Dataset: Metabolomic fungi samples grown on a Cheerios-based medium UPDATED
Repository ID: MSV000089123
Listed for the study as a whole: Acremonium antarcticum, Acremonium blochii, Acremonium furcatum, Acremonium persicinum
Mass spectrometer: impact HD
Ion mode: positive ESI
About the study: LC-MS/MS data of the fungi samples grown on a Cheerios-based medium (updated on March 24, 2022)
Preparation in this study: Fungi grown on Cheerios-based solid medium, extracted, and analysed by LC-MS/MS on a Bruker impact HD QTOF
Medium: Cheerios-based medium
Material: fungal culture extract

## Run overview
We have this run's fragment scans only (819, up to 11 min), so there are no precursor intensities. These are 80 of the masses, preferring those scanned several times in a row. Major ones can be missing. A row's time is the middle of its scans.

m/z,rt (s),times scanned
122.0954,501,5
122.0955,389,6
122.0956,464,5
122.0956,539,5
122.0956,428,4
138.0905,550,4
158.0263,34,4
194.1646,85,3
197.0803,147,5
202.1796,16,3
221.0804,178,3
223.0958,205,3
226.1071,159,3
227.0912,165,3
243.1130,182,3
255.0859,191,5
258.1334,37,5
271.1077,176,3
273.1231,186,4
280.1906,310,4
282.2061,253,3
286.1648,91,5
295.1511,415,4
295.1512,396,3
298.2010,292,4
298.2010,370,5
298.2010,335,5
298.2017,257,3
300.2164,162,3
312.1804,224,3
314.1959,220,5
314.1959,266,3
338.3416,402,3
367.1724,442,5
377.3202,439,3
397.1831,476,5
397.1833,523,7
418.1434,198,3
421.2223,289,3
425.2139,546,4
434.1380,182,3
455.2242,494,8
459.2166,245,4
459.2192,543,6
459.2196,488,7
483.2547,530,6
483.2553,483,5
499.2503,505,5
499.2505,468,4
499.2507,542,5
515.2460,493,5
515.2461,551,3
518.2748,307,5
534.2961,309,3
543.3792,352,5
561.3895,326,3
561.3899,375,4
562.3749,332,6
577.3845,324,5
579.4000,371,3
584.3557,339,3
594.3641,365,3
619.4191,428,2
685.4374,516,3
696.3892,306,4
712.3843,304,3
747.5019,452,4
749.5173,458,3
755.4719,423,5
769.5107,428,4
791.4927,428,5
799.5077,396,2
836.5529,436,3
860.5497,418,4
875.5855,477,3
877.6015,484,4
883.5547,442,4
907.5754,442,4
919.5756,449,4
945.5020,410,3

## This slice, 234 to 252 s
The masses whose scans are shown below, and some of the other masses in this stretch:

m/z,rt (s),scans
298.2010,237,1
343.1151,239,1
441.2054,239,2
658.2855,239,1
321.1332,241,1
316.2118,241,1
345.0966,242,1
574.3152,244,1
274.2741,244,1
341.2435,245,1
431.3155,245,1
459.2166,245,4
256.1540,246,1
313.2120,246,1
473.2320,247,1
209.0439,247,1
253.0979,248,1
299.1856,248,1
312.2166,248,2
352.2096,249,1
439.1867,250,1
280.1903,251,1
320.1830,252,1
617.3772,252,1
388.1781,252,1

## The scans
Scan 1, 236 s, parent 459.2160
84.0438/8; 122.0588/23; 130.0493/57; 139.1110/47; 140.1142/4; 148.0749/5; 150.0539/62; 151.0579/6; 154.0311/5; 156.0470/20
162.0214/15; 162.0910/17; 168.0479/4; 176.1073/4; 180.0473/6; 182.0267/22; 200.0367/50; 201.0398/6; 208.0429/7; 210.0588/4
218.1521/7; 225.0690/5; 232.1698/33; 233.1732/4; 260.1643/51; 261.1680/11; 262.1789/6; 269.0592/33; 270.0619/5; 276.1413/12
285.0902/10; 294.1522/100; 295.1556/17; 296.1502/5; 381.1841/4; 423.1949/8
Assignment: Fragments with one fitting formula: 139.1110 C9H15O+, 130.0493 C5H8NO3+, 84.0438 C4H6NO+. No confident formula. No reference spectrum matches.

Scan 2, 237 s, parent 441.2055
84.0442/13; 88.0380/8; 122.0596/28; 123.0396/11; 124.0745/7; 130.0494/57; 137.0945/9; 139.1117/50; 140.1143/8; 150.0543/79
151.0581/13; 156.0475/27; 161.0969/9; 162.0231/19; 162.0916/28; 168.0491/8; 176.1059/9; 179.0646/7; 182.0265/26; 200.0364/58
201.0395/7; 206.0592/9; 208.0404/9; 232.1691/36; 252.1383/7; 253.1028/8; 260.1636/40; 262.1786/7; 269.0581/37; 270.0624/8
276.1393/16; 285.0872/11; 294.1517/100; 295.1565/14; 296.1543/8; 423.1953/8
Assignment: Fragments with one fitting formula: 139.1117 C9H15O+, 130.0494 C5H8NO3+, 122.0596 C7H8NO+, 84.0442 C4H6NO+. Ranked ion formulas (unconfirmed): C21H33N2O6S+ 0.38. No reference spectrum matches.

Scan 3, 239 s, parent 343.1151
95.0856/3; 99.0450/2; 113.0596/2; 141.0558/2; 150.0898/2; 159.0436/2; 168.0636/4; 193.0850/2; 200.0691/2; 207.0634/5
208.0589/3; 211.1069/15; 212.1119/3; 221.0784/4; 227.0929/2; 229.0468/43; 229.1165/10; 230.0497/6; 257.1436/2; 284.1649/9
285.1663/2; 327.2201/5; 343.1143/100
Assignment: Likely mycophenolic acid, COc1c(C)c2c(c(O)c1CC=C(C)CCC(=O)O)C(=O)OC2 or a close isomer (C17H20O6, [M+Na]+). Confidence 0.88. Class: Isocoumarans.
Chance of each structure for C17H20O6 [M+Na]+:
  mycophenolic acid, COc1c(C)c2c(c(O)c1CC=C(C)CCC(=O)O)C(=O)OC2 (0.35)
  COc1c(C)c2c(c(O)c1CC=C(C)CCC(=O)O)C(=O)CO2 (0.17)
  CC(=CCc1c(O)c2c(c(C)c1CO)COC2=O)CCC(=O)O (0.08)
  COc1c(C)c2c(c(O)c1CC=C(C)CCC(=O)O)CC(=O)O2 (0.07)
  COc1c(C)c2c(c(O)c1CCC(C)=CCC(=O)O)C(=O)OC2 (0.06)
  something else (0.27)
Annotated peaks:
  95.0856: C7H11+
  113.0596: C6H9O2+
  159.0436: C10H7O2+
  193.0850: C11H13O3+
  207.0634: C11H11O4+
  221.0784: C10H14NaO4+
  229.0468: C11H10NaO4+
  343.1143: C17H20NaO6+ (precursor)

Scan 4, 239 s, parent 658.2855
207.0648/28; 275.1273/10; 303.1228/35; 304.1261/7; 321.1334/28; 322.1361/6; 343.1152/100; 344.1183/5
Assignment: Elutes with scan 3, and the two masses fit one molecule, C17H20O6, as [M+Na]+ there and [2M+NH4]+ here. Likely mycophenolic acid, COc1c(C)c2c(c(O)c1CC=C(C)CCC(=O)O)C(=O)OC2 or a close isomer (C17H20O6, [2M+NH4]+). Another ion of the same compound would help confirm this. Confidence 0.81.
Annotated peaks:
  207.0648: C11H11O4+
  275.1273: C16H19O4+
  303.1228: C20H17NO2+•
  321.1334: C20H19NO3+•
  343.1152: C19H19O6+

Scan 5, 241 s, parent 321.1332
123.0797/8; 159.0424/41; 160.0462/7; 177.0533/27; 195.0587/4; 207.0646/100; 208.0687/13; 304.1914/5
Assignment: Appears at about the same time as scan 3, and the two masses fit one molecule, C17H20O6, as [M+Na]+ there and [M+H]+ here. [M+H]+ of C17H20O6, probably mycophenolic acid, COc1c(C)c2c(c(O)c1CC=C(C)CCC(=O)O)C(=O)OC2. Confidence 0.80. Class: Isocoumarans.
Chance of each structure for C17H20O6 [M+H]+:
  mycophenolic acid, COc1c(C)c2c(c(O)c1CC=C(C)CCC(=O)O)C(=O)OC2 (0.80)
  something else (0.20)
Annotated peaks:
  159.0424: C10H7O2+
  177.0533: C10H9O3+
  207.0646: C11H11O4+ (piece *Cc1c(O)c2c(c(C)c1OC)COC2=O)

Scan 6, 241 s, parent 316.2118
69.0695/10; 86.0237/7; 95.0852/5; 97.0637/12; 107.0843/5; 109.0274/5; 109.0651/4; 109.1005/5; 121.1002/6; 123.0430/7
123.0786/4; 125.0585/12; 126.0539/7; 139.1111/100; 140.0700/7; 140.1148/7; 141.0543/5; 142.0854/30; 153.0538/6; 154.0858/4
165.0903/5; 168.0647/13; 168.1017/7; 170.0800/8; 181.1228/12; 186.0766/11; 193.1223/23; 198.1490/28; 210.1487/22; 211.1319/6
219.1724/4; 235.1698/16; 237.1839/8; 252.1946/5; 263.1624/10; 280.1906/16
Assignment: Tentative composition C16H30NO5+. Confidence 0.83.
Annotated peaks:
  69.0695: C5H9+
  86.0237: C3H4NO2+
  95.0852: C7H11+
  97.0637: C6H9O+
  107.0843: C8H11+
  109.0274: C6H5O2+
  109.0651: C7H9O+
  109.1005: C8H13+
  121.1002: C9H13+
  125.0585: C7H9O2+
  126.0539: C6H8NO2+
  139.1111: C9H15O+
  140.0700: C7H10NO2+
  141.0543: C7H9O3+
  142.0854: C7H12NO2+
  153.0538: C8H9O3+
  154.0858: C8H12NO2+
  165.0903: C10H13O2+
  168.0647: C8H10NO3+
  168.1017: C9H14NO2+
  170.0800: C8H12NO3+
  210.1487: C12H20NO2+
  211.1319: C12H19O3+
  219.1724: C15H23O+
  237.1839: C15H25O2+ (loss of CH5NO3)
  252.1946: C15H26NO2+ (loss of CH2O2 + H2O)
  263.1624: C16H23O3+ (loss of 2 H2O + NH3)
  280.1906: C16H26NO3+ (loss of 2 H2O)

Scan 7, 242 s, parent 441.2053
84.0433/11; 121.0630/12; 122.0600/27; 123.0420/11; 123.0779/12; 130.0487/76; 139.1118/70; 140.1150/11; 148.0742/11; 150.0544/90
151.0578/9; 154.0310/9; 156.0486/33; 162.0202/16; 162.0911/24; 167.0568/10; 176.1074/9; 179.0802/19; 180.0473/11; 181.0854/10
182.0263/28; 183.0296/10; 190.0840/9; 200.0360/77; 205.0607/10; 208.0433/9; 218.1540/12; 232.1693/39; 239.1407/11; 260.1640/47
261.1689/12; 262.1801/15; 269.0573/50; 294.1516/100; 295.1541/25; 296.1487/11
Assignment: Fragments with one fitting formula: 139.1118 C9H15O+, 130.0487 C5H8NO3+, 122.0600 C7H8NO+, 84.0433 C4H6NO+. No confident formula. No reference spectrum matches.

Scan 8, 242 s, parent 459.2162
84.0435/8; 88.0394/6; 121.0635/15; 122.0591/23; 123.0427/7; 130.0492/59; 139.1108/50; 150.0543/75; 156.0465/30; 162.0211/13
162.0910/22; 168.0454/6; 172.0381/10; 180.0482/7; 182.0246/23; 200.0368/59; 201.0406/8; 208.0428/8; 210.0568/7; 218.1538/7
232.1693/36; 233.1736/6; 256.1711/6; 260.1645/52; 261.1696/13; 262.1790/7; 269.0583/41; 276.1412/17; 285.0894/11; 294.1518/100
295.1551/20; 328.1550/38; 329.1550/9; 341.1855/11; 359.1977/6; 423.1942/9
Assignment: Fragments with one fitting formula: 130.0492 C5H8NO3+, 88.0394 C3H6NO2+, 84.0435 C4H6NO+. No confident formula. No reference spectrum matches.

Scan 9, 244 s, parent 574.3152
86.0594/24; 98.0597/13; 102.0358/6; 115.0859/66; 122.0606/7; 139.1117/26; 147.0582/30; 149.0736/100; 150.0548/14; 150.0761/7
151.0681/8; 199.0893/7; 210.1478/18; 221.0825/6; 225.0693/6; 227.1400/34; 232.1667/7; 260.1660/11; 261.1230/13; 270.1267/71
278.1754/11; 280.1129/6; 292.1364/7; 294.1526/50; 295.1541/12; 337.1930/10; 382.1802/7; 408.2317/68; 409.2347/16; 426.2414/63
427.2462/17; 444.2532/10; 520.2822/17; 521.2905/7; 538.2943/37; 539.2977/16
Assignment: Losses from the precursor: 3 H2O to 520.2822. Fragments with one fitting formula: 139.1117 C9H15O+, 115.0859 C5H11N2O+, 98.0597 C5H8NO+, 86.0594 C4H8NO+. Ranked ion formulas (unconfirmed): C27H48N3O8S+ 0.26. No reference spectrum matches.

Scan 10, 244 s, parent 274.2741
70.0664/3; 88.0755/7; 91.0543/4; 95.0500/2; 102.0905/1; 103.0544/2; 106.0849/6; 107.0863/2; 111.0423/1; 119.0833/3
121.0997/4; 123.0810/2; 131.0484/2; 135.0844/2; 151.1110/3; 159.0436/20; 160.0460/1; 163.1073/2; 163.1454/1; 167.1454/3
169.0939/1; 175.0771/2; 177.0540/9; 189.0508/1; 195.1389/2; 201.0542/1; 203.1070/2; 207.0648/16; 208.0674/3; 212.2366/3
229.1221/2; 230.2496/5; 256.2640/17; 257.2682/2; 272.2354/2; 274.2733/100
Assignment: Ion formula C16H36NO2+; adduct and structure open. This scan alone may not settle the call.

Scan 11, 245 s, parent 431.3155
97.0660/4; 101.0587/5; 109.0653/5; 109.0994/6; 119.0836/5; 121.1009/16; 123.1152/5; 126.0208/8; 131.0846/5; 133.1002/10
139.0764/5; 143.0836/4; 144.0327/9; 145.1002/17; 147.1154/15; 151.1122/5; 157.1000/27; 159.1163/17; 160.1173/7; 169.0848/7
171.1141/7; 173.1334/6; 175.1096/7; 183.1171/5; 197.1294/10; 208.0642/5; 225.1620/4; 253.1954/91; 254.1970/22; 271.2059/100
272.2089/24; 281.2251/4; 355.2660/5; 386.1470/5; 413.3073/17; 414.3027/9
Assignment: Ion formula C27H43O4+; adduct and structure open. This scan alone may not settle the call.

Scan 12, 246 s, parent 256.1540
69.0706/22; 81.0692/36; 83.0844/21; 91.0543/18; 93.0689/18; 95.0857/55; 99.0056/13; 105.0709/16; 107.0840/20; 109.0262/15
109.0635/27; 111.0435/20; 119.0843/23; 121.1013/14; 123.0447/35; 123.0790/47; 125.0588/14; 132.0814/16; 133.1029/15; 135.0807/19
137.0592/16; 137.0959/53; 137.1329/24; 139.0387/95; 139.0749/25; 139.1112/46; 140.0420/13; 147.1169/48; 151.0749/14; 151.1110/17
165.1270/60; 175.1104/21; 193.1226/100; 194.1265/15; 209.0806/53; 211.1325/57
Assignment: Tentative composition C13H22NO4+. The call may need more than this one scan. Confidence 0.74.
Annotated peaks:
  81.0692: C6H9+
  83.0844: C6H11+
  91.0543: C7H7+
  93.0689: C7H9+
  95.0857: C7H11+
  109.0635: C7H9O+
  111.0435: C6H7O2+
  119.0843: C9H11+
  121.1013: C9H13+
  125.0588: C7H9O2+
  135.0807: C9H11O+
  137.0592: C8H9O2+
  137.0959: C9H13O+
  139.0387: C7H7O3+
  139.0749: C8H11O2+
  139.1112: C9H15O+
  147.1169: C11H15+
  151.0749: C9H11O2+
  151.1110: C10H15O+
  165.1270: C11H17O+ (loss of C2H5NO3)
  175.1104: C12H15O+
  211.1325: C12H19O3+ (loss of CH3NO)

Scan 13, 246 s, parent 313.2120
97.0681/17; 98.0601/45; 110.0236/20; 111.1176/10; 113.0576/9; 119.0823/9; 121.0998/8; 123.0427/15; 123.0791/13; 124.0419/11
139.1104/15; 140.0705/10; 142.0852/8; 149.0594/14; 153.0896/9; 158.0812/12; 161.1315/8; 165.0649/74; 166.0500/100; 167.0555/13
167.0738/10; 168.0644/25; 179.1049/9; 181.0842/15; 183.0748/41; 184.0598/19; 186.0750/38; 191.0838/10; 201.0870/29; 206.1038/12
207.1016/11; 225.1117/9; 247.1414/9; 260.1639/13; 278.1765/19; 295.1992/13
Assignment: Tentative composition C16H29N2O4+. Confidence 0.67.
Annotated peaks:
  98.0601: C5H8NO+
  110.0236: C5H4NO2+
  121.0998: C9H13+
  139.1104: C9H15O+
  140.0705: C7H10NO2+
  142.0852: C7H12NO2+
  149.0594: C9H9O2+
  153.0896: C9H13O2+
  158.0812: C7H12NO3+
  161.1315: C12H17+
  165.0649: C8H9N2O2+
  166.0500: C8H8NO3+
  168.0644: C8H10NO3+
  179.1049: C11H15O2+
  181.0842: C10H13O3+
  183.0748: C8H11N2O3+
  184.0598: C8H10NO4+
  186.0750: C8H12NO4+
  201.0870: C8H13N2O4+
  225.1117: C12H17O4+ (loss of C4H12N2)
  260.1639: C16H22NO2+ (loss of 2 H2O + NH3)
  295.1992: C16H27N2O3+ (loss of H2O)

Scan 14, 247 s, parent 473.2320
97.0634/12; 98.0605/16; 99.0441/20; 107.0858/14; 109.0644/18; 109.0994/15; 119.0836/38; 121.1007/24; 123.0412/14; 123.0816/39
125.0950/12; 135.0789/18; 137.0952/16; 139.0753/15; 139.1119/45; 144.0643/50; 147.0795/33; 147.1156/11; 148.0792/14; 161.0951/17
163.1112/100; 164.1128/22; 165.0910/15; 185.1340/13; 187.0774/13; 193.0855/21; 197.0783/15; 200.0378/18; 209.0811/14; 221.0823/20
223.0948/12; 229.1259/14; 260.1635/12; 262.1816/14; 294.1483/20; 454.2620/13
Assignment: Fragments with one fitting formula: 165.0910 C10H13O2+, 163.1112 C11H15O+, 147.1156 C11H15+, 144.0643 C6H10NO3+, 139.0753 C8H11O2+, 121.1007 C9H13+, 109.0644 C7H9O+, 99.0441 C5H7O2+. No confident formula. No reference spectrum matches.

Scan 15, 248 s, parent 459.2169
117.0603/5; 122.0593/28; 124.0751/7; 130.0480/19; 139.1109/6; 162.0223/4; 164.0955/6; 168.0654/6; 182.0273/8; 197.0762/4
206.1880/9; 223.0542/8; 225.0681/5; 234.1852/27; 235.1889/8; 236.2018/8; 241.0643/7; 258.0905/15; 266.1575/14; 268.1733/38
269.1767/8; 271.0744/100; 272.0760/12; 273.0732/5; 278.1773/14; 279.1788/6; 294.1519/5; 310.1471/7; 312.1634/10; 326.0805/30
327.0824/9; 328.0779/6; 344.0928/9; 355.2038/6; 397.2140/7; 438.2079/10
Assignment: Fragments with one fitting formula: 168.0654 C8H10NO3+, 124.0751 C7H10NO+, 122.0593 C7H8NO+. No confident formula. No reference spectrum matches.

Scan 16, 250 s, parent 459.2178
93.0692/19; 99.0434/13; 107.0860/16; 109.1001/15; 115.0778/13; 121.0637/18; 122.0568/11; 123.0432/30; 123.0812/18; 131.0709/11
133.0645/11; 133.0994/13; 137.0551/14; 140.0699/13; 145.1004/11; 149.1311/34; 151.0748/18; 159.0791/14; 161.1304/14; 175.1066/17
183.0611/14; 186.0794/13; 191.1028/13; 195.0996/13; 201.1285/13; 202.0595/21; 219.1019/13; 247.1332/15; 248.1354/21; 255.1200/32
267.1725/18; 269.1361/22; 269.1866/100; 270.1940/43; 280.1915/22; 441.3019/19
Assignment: Fragments with one fitting formula: 149.1311 C11H17+, 145.1004 C11H13+, 140.0699 C7H10NO2+, 109.1001 C8H13+, 93.0692 C7H9+. No confident formula. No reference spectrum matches.

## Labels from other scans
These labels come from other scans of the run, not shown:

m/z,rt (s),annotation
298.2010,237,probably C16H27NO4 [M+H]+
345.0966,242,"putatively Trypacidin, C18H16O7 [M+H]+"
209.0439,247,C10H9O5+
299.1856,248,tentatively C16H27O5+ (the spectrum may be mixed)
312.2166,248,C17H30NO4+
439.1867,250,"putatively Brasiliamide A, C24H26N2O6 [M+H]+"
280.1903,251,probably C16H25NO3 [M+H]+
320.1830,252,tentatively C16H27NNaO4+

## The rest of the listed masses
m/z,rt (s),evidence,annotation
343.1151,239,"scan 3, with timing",probably [M+Na]+ of the molecule that gives 321.1332 (likely mycophenolic acid)
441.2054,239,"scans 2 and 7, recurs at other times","no label (perhaps background, or a peak's tail)"
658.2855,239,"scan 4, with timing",probably [2M+NH4]+ of the molecule that gives 321.1332 (likely mycophenolic acid)
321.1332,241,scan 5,"likely mycophenolic acid, C17H20O6 [M+H]+"
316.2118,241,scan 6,tentatively C16H30NO5+
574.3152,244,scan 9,no label
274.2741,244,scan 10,probably C16H36NO2+
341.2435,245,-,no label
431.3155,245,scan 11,probably C27H43O4+
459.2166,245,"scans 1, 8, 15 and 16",no label
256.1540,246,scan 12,tentatively C13H22NO4+
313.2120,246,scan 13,tentatively C16H29N2O4+
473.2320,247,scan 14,no label
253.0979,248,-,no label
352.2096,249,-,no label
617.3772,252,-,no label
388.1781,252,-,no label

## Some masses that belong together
- At 241 s, 3 masses probably come from one molecule, likely mycophenolic acid (C17H20O6): 321.1332 [M+H]+, 343.1151 [M+Na]+ and 658.2855 [2M+NH4]+.